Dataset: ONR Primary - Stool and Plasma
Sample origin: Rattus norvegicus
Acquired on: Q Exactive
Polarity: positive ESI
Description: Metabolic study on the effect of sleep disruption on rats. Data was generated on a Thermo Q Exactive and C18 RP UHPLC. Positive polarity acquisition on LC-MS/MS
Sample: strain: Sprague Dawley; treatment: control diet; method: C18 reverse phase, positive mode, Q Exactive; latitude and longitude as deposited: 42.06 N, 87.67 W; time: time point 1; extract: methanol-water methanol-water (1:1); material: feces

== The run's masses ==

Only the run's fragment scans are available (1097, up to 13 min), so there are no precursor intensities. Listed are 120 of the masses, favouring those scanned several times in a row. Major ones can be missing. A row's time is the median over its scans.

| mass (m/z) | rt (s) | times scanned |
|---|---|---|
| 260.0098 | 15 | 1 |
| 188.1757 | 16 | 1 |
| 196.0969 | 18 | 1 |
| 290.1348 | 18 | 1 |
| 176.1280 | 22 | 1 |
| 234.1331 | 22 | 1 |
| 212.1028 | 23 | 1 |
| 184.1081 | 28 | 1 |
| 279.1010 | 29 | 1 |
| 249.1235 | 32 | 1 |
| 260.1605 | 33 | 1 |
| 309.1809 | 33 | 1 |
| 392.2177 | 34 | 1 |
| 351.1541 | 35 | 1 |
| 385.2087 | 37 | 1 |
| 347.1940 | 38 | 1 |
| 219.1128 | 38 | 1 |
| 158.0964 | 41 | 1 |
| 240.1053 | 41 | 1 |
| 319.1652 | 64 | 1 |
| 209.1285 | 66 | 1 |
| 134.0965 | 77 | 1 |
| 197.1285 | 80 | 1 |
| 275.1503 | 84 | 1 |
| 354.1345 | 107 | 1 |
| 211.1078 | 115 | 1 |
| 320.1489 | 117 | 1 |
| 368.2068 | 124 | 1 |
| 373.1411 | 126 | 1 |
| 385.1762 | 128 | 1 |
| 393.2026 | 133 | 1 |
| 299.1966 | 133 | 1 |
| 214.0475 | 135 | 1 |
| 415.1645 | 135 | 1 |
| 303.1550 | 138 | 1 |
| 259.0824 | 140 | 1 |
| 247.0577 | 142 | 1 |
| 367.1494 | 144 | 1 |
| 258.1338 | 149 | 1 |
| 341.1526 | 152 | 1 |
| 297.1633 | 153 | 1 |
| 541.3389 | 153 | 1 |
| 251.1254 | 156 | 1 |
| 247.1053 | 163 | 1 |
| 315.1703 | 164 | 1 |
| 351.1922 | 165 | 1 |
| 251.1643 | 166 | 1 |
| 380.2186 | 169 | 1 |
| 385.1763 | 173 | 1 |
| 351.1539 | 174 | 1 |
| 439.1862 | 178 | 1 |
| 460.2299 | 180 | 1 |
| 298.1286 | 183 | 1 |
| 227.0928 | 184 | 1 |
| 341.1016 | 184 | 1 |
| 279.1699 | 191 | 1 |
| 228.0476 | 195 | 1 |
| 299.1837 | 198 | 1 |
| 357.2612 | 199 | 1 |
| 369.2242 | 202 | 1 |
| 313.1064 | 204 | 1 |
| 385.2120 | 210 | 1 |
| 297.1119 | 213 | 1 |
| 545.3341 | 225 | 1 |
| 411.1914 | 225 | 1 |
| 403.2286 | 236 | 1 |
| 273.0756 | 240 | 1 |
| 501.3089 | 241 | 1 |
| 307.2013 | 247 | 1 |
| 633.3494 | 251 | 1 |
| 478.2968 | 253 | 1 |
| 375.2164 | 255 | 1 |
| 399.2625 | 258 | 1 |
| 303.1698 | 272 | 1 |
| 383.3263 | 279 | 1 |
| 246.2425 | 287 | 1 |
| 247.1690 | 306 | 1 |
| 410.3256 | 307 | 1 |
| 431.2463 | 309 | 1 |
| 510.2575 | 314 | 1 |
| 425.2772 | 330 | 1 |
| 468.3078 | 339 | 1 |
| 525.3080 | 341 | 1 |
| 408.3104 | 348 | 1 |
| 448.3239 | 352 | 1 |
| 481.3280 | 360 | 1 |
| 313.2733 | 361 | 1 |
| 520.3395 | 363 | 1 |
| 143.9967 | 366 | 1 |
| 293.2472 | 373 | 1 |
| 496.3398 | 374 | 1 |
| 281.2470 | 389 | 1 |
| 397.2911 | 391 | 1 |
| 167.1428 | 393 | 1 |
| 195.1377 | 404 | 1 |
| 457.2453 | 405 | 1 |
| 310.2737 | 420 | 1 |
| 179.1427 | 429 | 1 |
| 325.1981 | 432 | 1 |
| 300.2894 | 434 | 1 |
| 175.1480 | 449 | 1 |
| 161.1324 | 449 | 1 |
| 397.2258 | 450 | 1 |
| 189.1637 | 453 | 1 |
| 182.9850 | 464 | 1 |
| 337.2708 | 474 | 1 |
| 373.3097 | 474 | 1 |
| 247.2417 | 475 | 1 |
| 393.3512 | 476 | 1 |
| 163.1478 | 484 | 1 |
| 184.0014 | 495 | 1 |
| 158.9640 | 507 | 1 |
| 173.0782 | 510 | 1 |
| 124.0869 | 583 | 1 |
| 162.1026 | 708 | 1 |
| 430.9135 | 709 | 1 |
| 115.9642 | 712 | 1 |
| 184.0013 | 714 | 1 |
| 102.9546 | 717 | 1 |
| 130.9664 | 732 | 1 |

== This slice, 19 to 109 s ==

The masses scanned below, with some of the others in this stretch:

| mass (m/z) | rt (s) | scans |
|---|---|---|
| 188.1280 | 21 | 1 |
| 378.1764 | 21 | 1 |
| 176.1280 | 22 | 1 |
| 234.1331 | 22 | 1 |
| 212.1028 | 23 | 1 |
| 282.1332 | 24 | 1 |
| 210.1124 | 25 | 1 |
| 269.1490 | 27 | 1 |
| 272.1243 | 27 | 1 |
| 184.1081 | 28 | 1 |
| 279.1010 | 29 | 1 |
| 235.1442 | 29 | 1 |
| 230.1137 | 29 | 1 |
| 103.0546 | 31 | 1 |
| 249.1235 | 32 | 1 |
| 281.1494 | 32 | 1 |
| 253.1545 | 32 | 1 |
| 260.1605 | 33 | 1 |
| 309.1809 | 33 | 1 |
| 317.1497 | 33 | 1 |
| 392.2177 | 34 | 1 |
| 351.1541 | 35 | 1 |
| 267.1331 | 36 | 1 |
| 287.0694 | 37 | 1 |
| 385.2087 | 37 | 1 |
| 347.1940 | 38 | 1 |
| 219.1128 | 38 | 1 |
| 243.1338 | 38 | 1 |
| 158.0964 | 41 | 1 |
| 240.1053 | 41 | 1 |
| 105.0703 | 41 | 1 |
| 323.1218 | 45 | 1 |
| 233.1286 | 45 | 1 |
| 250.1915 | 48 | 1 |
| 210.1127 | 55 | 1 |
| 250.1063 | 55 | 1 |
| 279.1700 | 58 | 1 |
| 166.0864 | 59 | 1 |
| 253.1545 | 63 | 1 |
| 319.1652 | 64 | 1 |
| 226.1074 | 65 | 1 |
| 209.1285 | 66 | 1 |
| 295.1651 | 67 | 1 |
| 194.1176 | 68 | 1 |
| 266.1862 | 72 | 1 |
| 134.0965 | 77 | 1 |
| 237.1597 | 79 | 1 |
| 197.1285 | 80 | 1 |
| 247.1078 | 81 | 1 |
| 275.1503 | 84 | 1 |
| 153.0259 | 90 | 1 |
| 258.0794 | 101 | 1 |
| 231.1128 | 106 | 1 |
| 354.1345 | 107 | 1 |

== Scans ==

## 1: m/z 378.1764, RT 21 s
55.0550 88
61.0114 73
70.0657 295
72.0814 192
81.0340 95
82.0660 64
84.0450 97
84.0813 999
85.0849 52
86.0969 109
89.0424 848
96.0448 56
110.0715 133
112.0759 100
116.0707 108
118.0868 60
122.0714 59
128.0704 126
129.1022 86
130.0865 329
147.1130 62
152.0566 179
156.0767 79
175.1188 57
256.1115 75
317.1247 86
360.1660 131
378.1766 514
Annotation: Mass differences fit H2O to 360.1660. Small ions: 156.0767 C6H10N3O2+, 147.1130 C6H15N2O2+, 130.0865 C6H12NO2+, 129.1022 C6H13N2O+, 122.0714 C6H8N3+, 118.0868 C5H12NO2+, 116.0707 C5H10NO2+, 112.0759 C6H10NO+, 110.0715 C5H8N3+, 96.0448 C5H6NO+, 86.0969 C5H12N+, 84.0813 C5H10N+, 84.0450 C4H6NO+, 81.0340 C5H5O+, 72.0814 C4H10N+, 70.0657 C4H8N+, 55.0550 C4H7+. Possible markers: 84.0813 (lysine or pipecolate immonium), 70.0657 (proline immonium). Tentative formulas, best first: C17H32NO4S2+ 0.10. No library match.

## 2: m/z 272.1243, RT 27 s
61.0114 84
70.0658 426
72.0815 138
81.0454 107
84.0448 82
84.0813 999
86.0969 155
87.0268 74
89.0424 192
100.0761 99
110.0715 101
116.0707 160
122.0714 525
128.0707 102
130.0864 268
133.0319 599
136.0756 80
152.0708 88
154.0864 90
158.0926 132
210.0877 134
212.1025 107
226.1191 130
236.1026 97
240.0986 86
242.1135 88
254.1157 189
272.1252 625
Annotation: Likely formula C11H17N3O5 ([M+H]+, ion C11H18N3O5+). Estimated probability 0.75.
Assigned peaks: 272.1252 C11H18N3O5+ (precursor) | 242.1135 C10H16N3O4+ (loss of CH2O) | 240.0986 C10H14N3O4+ (loss of CH4O) | 236.1026 C11H14N3O3+ (loss of 2 H2O) | 226.1191 C10H16N3O3+ (loss of CH2O2) | 212.1025 C9H14N3O3+ (loss of C2H4O2) | 210.0877 C9H12N3O3+ (loss of C2H6O2) | 158.0926 C6H12N3O2+ | 154.0864 C8H12NO2+ | 152.0708 C8H10NO2+ | 136.0756 C8H10NO+ | 130.0864 C6H12NO2+ | 128.0707 C6H10NO2+ | 122.0714 C6H8N3+ | 116.0707 C5H10NO2+ | 110.0715 C5H8N3+ | 100.0761 C5H10NO+ | 86.0969 C5H12N+ | 84.0813 C5H10N+ | 84.0448 C4H6NO+ | 81.0454 C4H5N2+ | 72.0815 C4H10N+ | 70.0658 C4H8N+

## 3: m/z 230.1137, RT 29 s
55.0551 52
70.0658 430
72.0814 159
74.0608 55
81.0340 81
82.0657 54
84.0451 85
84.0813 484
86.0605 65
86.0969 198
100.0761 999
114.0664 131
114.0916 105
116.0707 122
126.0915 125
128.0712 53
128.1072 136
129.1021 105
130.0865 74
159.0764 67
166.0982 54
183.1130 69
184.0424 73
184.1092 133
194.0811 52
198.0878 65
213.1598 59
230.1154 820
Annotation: Mass differences fit CH2O2 to 184.1092. Tentative formulas, best first: C9H16N3O4+ 0.79. Top candidate: [M+H]+ of C9H15N3O4. Assuming C9H16N3O4+: fragments: 198.0878 C8H12N3O3+, 184.1092 C8H14N3O2+, 166.0982 C8H12N3O+, 159.0764 C6H11N2O3+, 130.0865 C6H12NO2+, 129.1021 C6H13N2O+, 128.1072 C7H14NO+, 128.0712 C6H10NO2+, 126.0915 C7H12NO+, 116.0707 C5H10NO2+, 114.0916 C6H12NO+, 114.0664 C4H8N3O+, 100.0761 C5H10NO+, 86.0969 C5H12N+, 86.0605 C4H8NO+, 84.0813 C5H10N+, 84.0451 C4H6NO+, 82.0657 C5H8N+, 81.0340 C5H5O+, 74.0608 C3H8NO+, 72.0814 C4H10N+, 70.0658 C4H8N+, 55.0551 C4H7+. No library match.

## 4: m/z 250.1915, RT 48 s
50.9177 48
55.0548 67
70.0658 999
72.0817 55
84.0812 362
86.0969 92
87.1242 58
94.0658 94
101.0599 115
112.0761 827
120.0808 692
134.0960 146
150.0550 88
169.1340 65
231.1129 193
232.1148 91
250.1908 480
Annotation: Likely formula C14H23N3O ([M+H]+, ion C14H24N3O+). Estimated probability 0.74.
Assigned peaks: 250.1908 C14H24N3O+ (precursor) | 169.1340 C9H17N2O+ (loss of C5H7N) | 134.0960 C9H12N+ | 120.0808 C8H10N+ | 112.0761 C6H10NO+ | 94.0658 C6H8N+ | 86.0969 C5H12N+ | 84.0812 C5H10N+ | 72.0817 C4H10N+ | 70.0658 C4H8N+ | 55.0548 C4H7+

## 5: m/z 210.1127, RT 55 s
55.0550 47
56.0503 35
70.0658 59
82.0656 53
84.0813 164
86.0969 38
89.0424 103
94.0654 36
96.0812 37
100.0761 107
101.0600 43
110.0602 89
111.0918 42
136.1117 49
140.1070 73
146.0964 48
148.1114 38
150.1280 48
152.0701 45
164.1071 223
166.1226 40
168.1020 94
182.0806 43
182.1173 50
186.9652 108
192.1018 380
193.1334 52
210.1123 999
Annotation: Likely formula C11H15NO3 ([M+H]+, ion C11H16NO3+). Estimated probability 0.71.
Assigned peaks: 210.1123 C11H16NO3+ (precursor) | 192.1018 C11H14NO2+ (loss of H2O) | 182.1173 C10H16NO2+ (loss of CO) | 182.0806 C9H12NO3+ (loss of C2H4) | 168.1020 C9H14NO2+ (loss of C2H2O) | 166.1226 C10H16NO+ (loss of CO2) | 164.1071 C10H14NO+ (loss of CH2O2) | 152.0701 C8H10NO2+ (loss of C3H6O) | 148.1114 C10H14N+ (loss of CH2O3) | 146.0964 C10H12N+ (loss of CH2O2 + H2O) | 140.1070 C8H14NO+ (loss of C3H2O2) | 136.1117 C9H14N+ (loss of C2H2O3) | 110.0602 C6H8NO+ | 101.0600 C5H9O2+ | 100.0761 C5H10NO+ | 96.0812 C6H10N+ | 94.0654 C6H8N+ | 86.0969 C5H12N+ | 84.0813 C5H10N+ | 82.0656 C5H8N+ | 70.0658 C4H8N+ | 56.0503 C3H6N+ | 55.0550 C4H7+

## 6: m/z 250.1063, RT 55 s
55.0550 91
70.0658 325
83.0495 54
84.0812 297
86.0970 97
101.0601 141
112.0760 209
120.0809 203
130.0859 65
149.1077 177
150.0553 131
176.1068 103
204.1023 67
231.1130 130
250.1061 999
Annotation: Mass differences fit CH2O2 to 204.1023, C2H2O3 to 176.1068. Tentative formulas, best first: C13H16NO4+ 0.71. Top candidate: [M+H]+ of C13H15NO4. Assuming C13H16NO4+: peaks explained: 204.1023 C12H14NO2+, 176.1068 C11H14NO+, 150.0553 C8H8NO2+, 130.0859 C6H12NO2+, 120.0809 C8H10N+, 112.0760 C6H10NO+, 101.0601 C5H9O2+, 86.0970 C5H12N+, 84.0812 C5H10N+, 83.0495 C5H7O+, 70.0658 C4H8N+, 55.0550 C4H7+. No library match.

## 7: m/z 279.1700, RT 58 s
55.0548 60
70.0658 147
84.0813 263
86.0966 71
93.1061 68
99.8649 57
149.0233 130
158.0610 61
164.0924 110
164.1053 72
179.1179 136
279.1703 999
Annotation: Tentative composition C15H23N2O3+. Estimated probability 0.83.
Assigned peaks: 279.1703 C15H23N2O3+ (precursor) | 179.1179 C10H15N2O+ | 149.0233 C8H5O3+ | 86.0966 C5H12N+ | 84.0813 C5H10N+ | 70.0658 C4H8N+ | 55.0548 C4H7+

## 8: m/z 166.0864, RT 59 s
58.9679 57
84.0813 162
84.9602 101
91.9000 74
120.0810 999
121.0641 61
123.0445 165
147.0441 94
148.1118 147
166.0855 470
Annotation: Likely formula C9H11NO2 ([M+H]+, ion C9H12NO2+). Estimated probability 0.96.
Assigned peaks: 166.0855 C9H12NO2+ (precursor) | 123.0445 C7H7O2+ (loss of C2H5N) | 121.0641 C8H9O+ (loss of CH3NO) | 120.0810 C8H10N+ (loss of CH2O2) | 84.0813 C5H10N+ (loss of C4H2O2)
Candidates for C9H11NO2 [M+H]+, with the chance of each: Phenylalanine, NC(Cc1ccccc1)C(=O)O 47% | not listed 53%

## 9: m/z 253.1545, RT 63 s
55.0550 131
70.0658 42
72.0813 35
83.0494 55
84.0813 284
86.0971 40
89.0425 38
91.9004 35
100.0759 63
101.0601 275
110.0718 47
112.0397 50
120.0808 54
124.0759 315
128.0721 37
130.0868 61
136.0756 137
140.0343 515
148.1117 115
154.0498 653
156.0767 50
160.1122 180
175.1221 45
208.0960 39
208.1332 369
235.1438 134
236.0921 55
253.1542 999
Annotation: Tentative composition C13H21N2O3+. Estimated probability 0.57.
Assigned peaks: 253.1542 C13H21N2O3+ (precursor) | 235.1438 C13H19N2O2+ (loss of H2O) | 208.1332 C12H18NO2+ (loss of CH3NO) | 160.1122 C11H14N+ (loss of C2H7NO3) | 154.0498 C7H8NO3+ (loss of C6H13N) | 148.1117 C10H14N+ | 140.0343 C6H6NO3+ | 136.0756 C8H10NO+ | 130.0868 C6H12NO2+ | 124.0759 C7H10NO+ | 120.0808 C8H10N+ | 112.0397 C5H6NO2+ | 101.0601 C5H9O2+ | 100.0759 C5H10NO+ | 86.0971 C5H12N+ | 84.0813 C5H10N+ | 83.0494 C5H7O+ | 72.0813 C4H10N+ | 70.0658 C4H8N+ | 55.0550 C4H7+

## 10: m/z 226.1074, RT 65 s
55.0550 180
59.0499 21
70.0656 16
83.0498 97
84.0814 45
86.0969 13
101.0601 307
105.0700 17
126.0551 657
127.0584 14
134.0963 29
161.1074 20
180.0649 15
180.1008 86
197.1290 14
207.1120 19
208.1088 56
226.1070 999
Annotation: Likely formula C11H15NO4 ([M+H]+, ion C11H16NO4+). Estimated probability 0.91.
Assigned peaks: 226.1070 C11H16NO4+ (precursor) | 134.0963 C9H12N+ (loss of C2H4O4) | 126.0551 C6H8NO2+ | 101.0601 C5H9O2+ | 84.0814 C5H10N+ | 83.0498 C5H7O+ | 55.0550 C4H7+
Candidates for C11H15NO4 [M+H]+, with the chance of each: 5-(3-hydroxy-2-methyl-4-oxo-1-pyridinyl)pentanoic acid, Cc1c(O)c(=O)ccn1CCCCC(=O)O 17% | Cc1cc(O)cc(=O)n1CCCCC(=O)O (in silico) 6% | not listed 77%

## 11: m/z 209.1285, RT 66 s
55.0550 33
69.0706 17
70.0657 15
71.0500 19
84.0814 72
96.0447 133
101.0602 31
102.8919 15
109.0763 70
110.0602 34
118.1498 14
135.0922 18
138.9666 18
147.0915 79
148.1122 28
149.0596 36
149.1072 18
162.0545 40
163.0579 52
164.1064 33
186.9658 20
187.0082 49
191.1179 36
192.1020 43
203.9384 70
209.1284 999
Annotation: Tentative composition C11H17N2O2+. Estimated probability 0.76.
Assigned peaks: 209.1284 C11H17N2O2+ (precursor) | 192.1020 C11H14NO2+ (loss of NH3) | 191.1179 C11H15N2O+ (loss of H2O) | 164.1064 C10H14NO+ (loss of CH3NO) | 149.1072 C9H13N2+ (loss of C2H4O2) | 149.0596 C9H9O2+ (loss of C2H8N2) | 148.1122 C10H14N+ (loss of CH3NO2) | 147.0915 C9H11N2+ (loss of C2H6O2) | 135.0922 C8H11N2+ (loss of C3H6O2) | 110.0602 C6H8NO+ (loss of C5H9NO) | 109.0763 C6H9N2+ | 101.0602 C5H9O2+ | 96.0447 C5H6NO+ | 84.0814 C5H10N+ | 71.0500 C4H7O+ | 70.0657 C4H8N+ | 69.0706 C5H9+ | 55.0550 C4H7+

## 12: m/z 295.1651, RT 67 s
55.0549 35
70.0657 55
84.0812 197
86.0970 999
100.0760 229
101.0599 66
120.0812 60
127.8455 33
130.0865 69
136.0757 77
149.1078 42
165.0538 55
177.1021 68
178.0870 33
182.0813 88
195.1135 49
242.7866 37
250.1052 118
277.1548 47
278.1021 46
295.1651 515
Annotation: Likely formula C15H22N2O4 ([M+H]+, ion C15H23N2O4+). Estimated probability 0.92. Likely class: Carboxylic acids and derivatives.
Assigned peaks: 295.1651 C15H23N2O4+ (precursor) | 277.1548 C15H21N2O3+ (loss of H2O) | 195.1135 C10H15N2O2+ | 182.0813 C9H12NO3+ | 177.1021 C10H13N2O+ | 149.1078 C9H13N2+ | 136.0757 C8H10NO+ | 130.0865 C6H12NO2+ | 120.0812 C8H10N+ | 101.0599 C5H9O2+ | 100.0760 C5H10NO+ | 86.0970 C5H12N+ | 84.0812 C5H10N+ | 70.0657 C4H8N+
Candidates for C15H22N2O4 [M+H]+, with the chance of each: 2-(6-aminohexanoylamino)-3-(4-hydroxyphenyl)propanoic acid, NCCCCCC(=O)NC(Cc1ccc(O)cc1)C(=O)O 6% | H-Leu-Tyr-OH, CC(C)CC(N)C(=O)NC(Cc1ccc(O)cc1)C(=O)O 4% | not listed 90%

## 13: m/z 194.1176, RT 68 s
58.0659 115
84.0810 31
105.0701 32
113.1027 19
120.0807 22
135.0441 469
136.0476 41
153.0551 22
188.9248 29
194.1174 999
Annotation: Likely formula C11H15NO2 ([M+H]+, ion C11H16NO2+). Estimated probability 0.93.
Assigned peaks: 194.1174 C11H16NO2+ (precursor) | 135.0441 C8H7O2+ (loss of C3H9N) | 120.0807 C8H10N+ (loss of C3H6O2) | 105.0701 C8H9+ (loss of C3H7NO2) | 84.0810 C5H10N+ | 58.0659 C3H8N+

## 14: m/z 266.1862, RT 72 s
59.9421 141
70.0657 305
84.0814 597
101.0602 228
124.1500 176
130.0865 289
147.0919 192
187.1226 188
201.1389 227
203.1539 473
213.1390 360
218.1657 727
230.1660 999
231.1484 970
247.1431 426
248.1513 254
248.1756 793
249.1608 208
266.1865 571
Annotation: Mass differences fit NH3 to 249.1608, H2O to 248.1756, 2 H2O to 230.1660. Small ions: 147.0919 C9H11N2+, 130.0865 C6H12NO2+, 101.0602 C5H9O2+, 84.0814 C5H10N+, 70.0657 C4H8N+. Possible markers: 84.0814 (lysine or pipecolate immonium), 70.0657 (proline immonium). No formula scored well. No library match.

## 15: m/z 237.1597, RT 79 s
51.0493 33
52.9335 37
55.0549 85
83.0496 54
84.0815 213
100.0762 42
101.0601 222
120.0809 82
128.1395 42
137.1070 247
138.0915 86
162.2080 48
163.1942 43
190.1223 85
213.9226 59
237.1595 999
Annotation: Composition C13H21N2O2+; not identified further. Estimated probability 0.98.
Assigned peaks: 237.1595 C13H21N2O2+ (precursor) | 190.1223 C12H16NO+ (loss of CH5NO) | 138.0915 C8H12NO+ (loss of C5H9NO) | 137.1070 C8H13N2+ | 120.0809 C8H10N+ | 101.0601 C5H9O2+ | 100.0762 C5H10NO+ | 84.0815 C5H10N+ | 83.0496 C5H7O+ | 55.0549 C4H7+

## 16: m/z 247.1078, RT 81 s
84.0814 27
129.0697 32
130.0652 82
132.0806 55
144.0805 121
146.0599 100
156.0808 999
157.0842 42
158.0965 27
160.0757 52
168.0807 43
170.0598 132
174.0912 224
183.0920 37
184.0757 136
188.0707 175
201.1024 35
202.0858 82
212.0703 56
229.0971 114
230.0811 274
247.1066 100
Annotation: Likely formula C13H14N2O3 ([M+H]+, ion C13H15N2O3+). Estimated probability 0.95.
Assigned peaks: 247.1066 C13H15N2O3+ (precursor) | 230.0811 C13H12NO3+ (loss of NH3) | 229.0971 C13H13N2O2+ (loss of H2O) | 212.0703 C13H10NO2+ (loss of H2O + NH3) | 202.0858 C12H12NO2+ (loss of CH3NO) | 188.0707 C11H10NO2+ (loss of C2H5NO) | 184.0757 C12H10NO+ (loss of CH5NO2) | 174.0912 C11H12NO+ (loss of C2H3NO2) | 170.0598 C11H8NO+ (loss of C2H7NO2) | 168.0807 C12H10N+ (loss of CH5NO3) | 160.0757 C10H10NO+ (loss of C3H5NO2) | 156.0808 C11H10N+ (loss of C2H5NO3) | 146.0599 C9H8NO+ | 144.0805 C10H10N+ | 132.0806 C9H10N+ | 130.0652 C9H8N+
Candidates for C13H14N2O3 [M+H]+, with the chance of each: O=C(O)C1Cc2c([nH]c3ccccc23)C(CO)N1 43% | 2-amino-5-(1H-indol-3-yl)-4-oxopentanoic acid, NC(CC(=O)Cc1c[nH]c2ccccc12)C(=O)O 4% | not listed 53%

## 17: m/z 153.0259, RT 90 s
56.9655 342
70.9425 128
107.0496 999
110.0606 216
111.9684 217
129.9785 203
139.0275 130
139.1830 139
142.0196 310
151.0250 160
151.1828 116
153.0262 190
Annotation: Small ions: 107.0496 C7H7O+. No formula scored well. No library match.

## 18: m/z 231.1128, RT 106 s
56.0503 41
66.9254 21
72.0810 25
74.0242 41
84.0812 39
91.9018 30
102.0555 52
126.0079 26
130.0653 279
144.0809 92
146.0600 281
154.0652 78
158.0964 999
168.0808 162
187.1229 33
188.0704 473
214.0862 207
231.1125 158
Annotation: C13H14N2O2, seen as [M+H]+. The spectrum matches Tetrahydroharman-3-carboxylic acid, CC1NC(C(=O)O)Cc2c1[nH]c1ccccc21 (MSI level 2). (Alkaloids and derivatives / Harmala alkaloids).
Assigned peaks: 231.1125 C13H15N2O2+ (precursor) | 214.0862 C13H12NO2+ (loss of NH3) | 188.0704 C11H10NO2+ (loss of C2H5N) | 187.1229 C12H15N2+ (loss of CO2) | 168.0808 C12H10N+ (loss of CH5NO2) | 158.0964 C11H12N+ (loss of C2H3NO2) | 154.0652 C11H8N+ (loss of C2H7NO2) | 146.0600 C9H8NO+ (loss of C4H7NO) | 144.0809 C10H10N+ (loss of C3H5NO2) | 130.0653 C9H8N+ indolylmethyl (quinolinium) | 102.0555 C4H8NO2+ | 74.0242 C2H4NO2+ | 56.0503 C3H6N+

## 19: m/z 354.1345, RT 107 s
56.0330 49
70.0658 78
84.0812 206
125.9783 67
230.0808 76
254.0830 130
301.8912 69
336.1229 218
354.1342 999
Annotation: Tentative composition C20H20NO5+. Estimated probability 0.69.
Assigned peaks: 354.1342 C20H20NO5+ (precursor) | 336.1229 C20H18NO4+ (loss of H2O) | 230.0808 C13H12NO3+ | 84.0812 C5H10N+ | 70.0658 C4H8N+

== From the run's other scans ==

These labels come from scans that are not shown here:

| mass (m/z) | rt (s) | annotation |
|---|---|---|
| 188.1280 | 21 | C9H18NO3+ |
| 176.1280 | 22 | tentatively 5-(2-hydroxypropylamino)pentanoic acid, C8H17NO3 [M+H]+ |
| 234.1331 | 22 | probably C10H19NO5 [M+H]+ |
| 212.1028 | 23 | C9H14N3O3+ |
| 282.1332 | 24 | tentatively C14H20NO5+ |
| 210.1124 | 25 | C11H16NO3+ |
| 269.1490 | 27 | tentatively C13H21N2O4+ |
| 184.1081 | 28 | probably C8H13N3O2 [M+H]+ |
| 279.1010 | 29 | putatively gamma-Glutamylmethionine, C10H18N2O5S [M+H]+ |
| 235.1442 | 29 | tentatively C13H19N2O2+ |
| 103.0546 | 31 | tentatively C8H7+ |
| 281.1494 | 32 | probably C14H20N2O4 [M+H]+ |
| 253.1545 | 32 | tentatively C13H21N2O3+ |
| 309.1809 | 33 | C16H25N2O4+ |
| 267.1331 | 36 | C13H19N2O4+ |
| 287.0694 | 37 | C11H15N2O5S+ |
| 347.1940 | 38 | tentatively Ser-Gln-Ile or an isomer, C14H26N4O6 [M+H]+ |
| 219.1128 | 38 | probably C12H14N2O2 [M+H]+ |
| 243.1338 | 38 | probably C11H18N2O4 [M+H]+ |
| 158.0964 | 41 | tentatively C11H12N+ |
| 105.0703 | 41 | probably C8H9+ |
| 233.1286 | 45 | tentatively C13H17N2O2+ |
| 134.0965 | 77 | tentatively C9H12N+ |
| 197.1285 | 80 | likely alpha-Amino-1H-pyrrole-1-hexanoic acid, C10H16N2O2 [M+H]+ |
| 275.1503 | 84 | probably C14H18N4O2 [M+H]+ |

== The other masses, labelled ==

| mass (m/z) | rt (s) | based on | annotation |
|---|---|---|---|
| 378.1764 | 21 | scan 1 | unknown |
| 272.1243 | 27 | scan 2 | probably C11H17N3O5 [M+H]+ |
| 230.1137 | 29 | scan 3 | unknown |
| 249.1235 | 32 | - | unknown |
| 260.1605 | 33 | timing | probably [M+NH4]+ of the molecule that gives 243.1338 (C11H18N2O4) |
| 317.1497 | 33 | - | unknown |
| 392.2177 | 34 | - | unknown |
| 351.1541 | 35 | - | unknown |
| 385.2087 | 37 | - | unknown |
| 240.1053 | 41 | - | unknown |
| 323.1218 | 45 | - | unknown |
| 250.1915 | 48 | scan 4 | probably C14H23N3O [M+H]+ |
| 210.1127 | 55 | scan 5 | probably C11H15NO3 [M+H]+ |
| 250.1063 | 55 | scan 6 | unknown |
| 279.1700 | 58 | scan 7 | tentatively C15H23N2O3+ |
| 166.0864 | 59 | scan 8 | probably C9H11NO2 [M+H]+ |
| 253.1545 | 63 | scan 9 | tentatively C13H21N2O3+ |
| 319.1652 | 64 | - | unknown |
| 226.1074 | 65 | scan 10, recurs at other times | probably C11H15NO4 [M+H]+ (perhaps background, or a peak's tail) |
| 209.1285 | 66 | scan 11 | tentatively C11H17N2O2+ |
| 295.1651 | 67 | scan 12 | probably C15H22N2O4 [M+H]+ |
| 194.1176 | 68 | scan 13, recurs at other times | probably C11H15NO2 [M+H]+ (perhaps background, or a peak's tail) |
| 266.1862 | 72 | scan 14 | unknown |
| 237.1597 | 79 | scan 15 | C13H21N2O2+ |
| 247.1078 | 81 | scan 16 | probably C13H14N2O3 [M+H]+ |
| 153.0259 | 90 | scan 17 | unknown |
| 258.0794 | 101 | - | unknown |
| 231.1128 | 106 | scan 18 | putatively Tetrahydroharman-3-carboxylic acid, C13H14N2O2 [M+H]+ |
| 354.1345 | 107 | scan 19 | tentatively C20H20NO5+ |

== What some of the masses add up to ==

- At 38 s, 2 masses probably come from one molecule, C11H18N2O4: 243.1338 [M+H]+ and 260.1605 [M+NH4]+.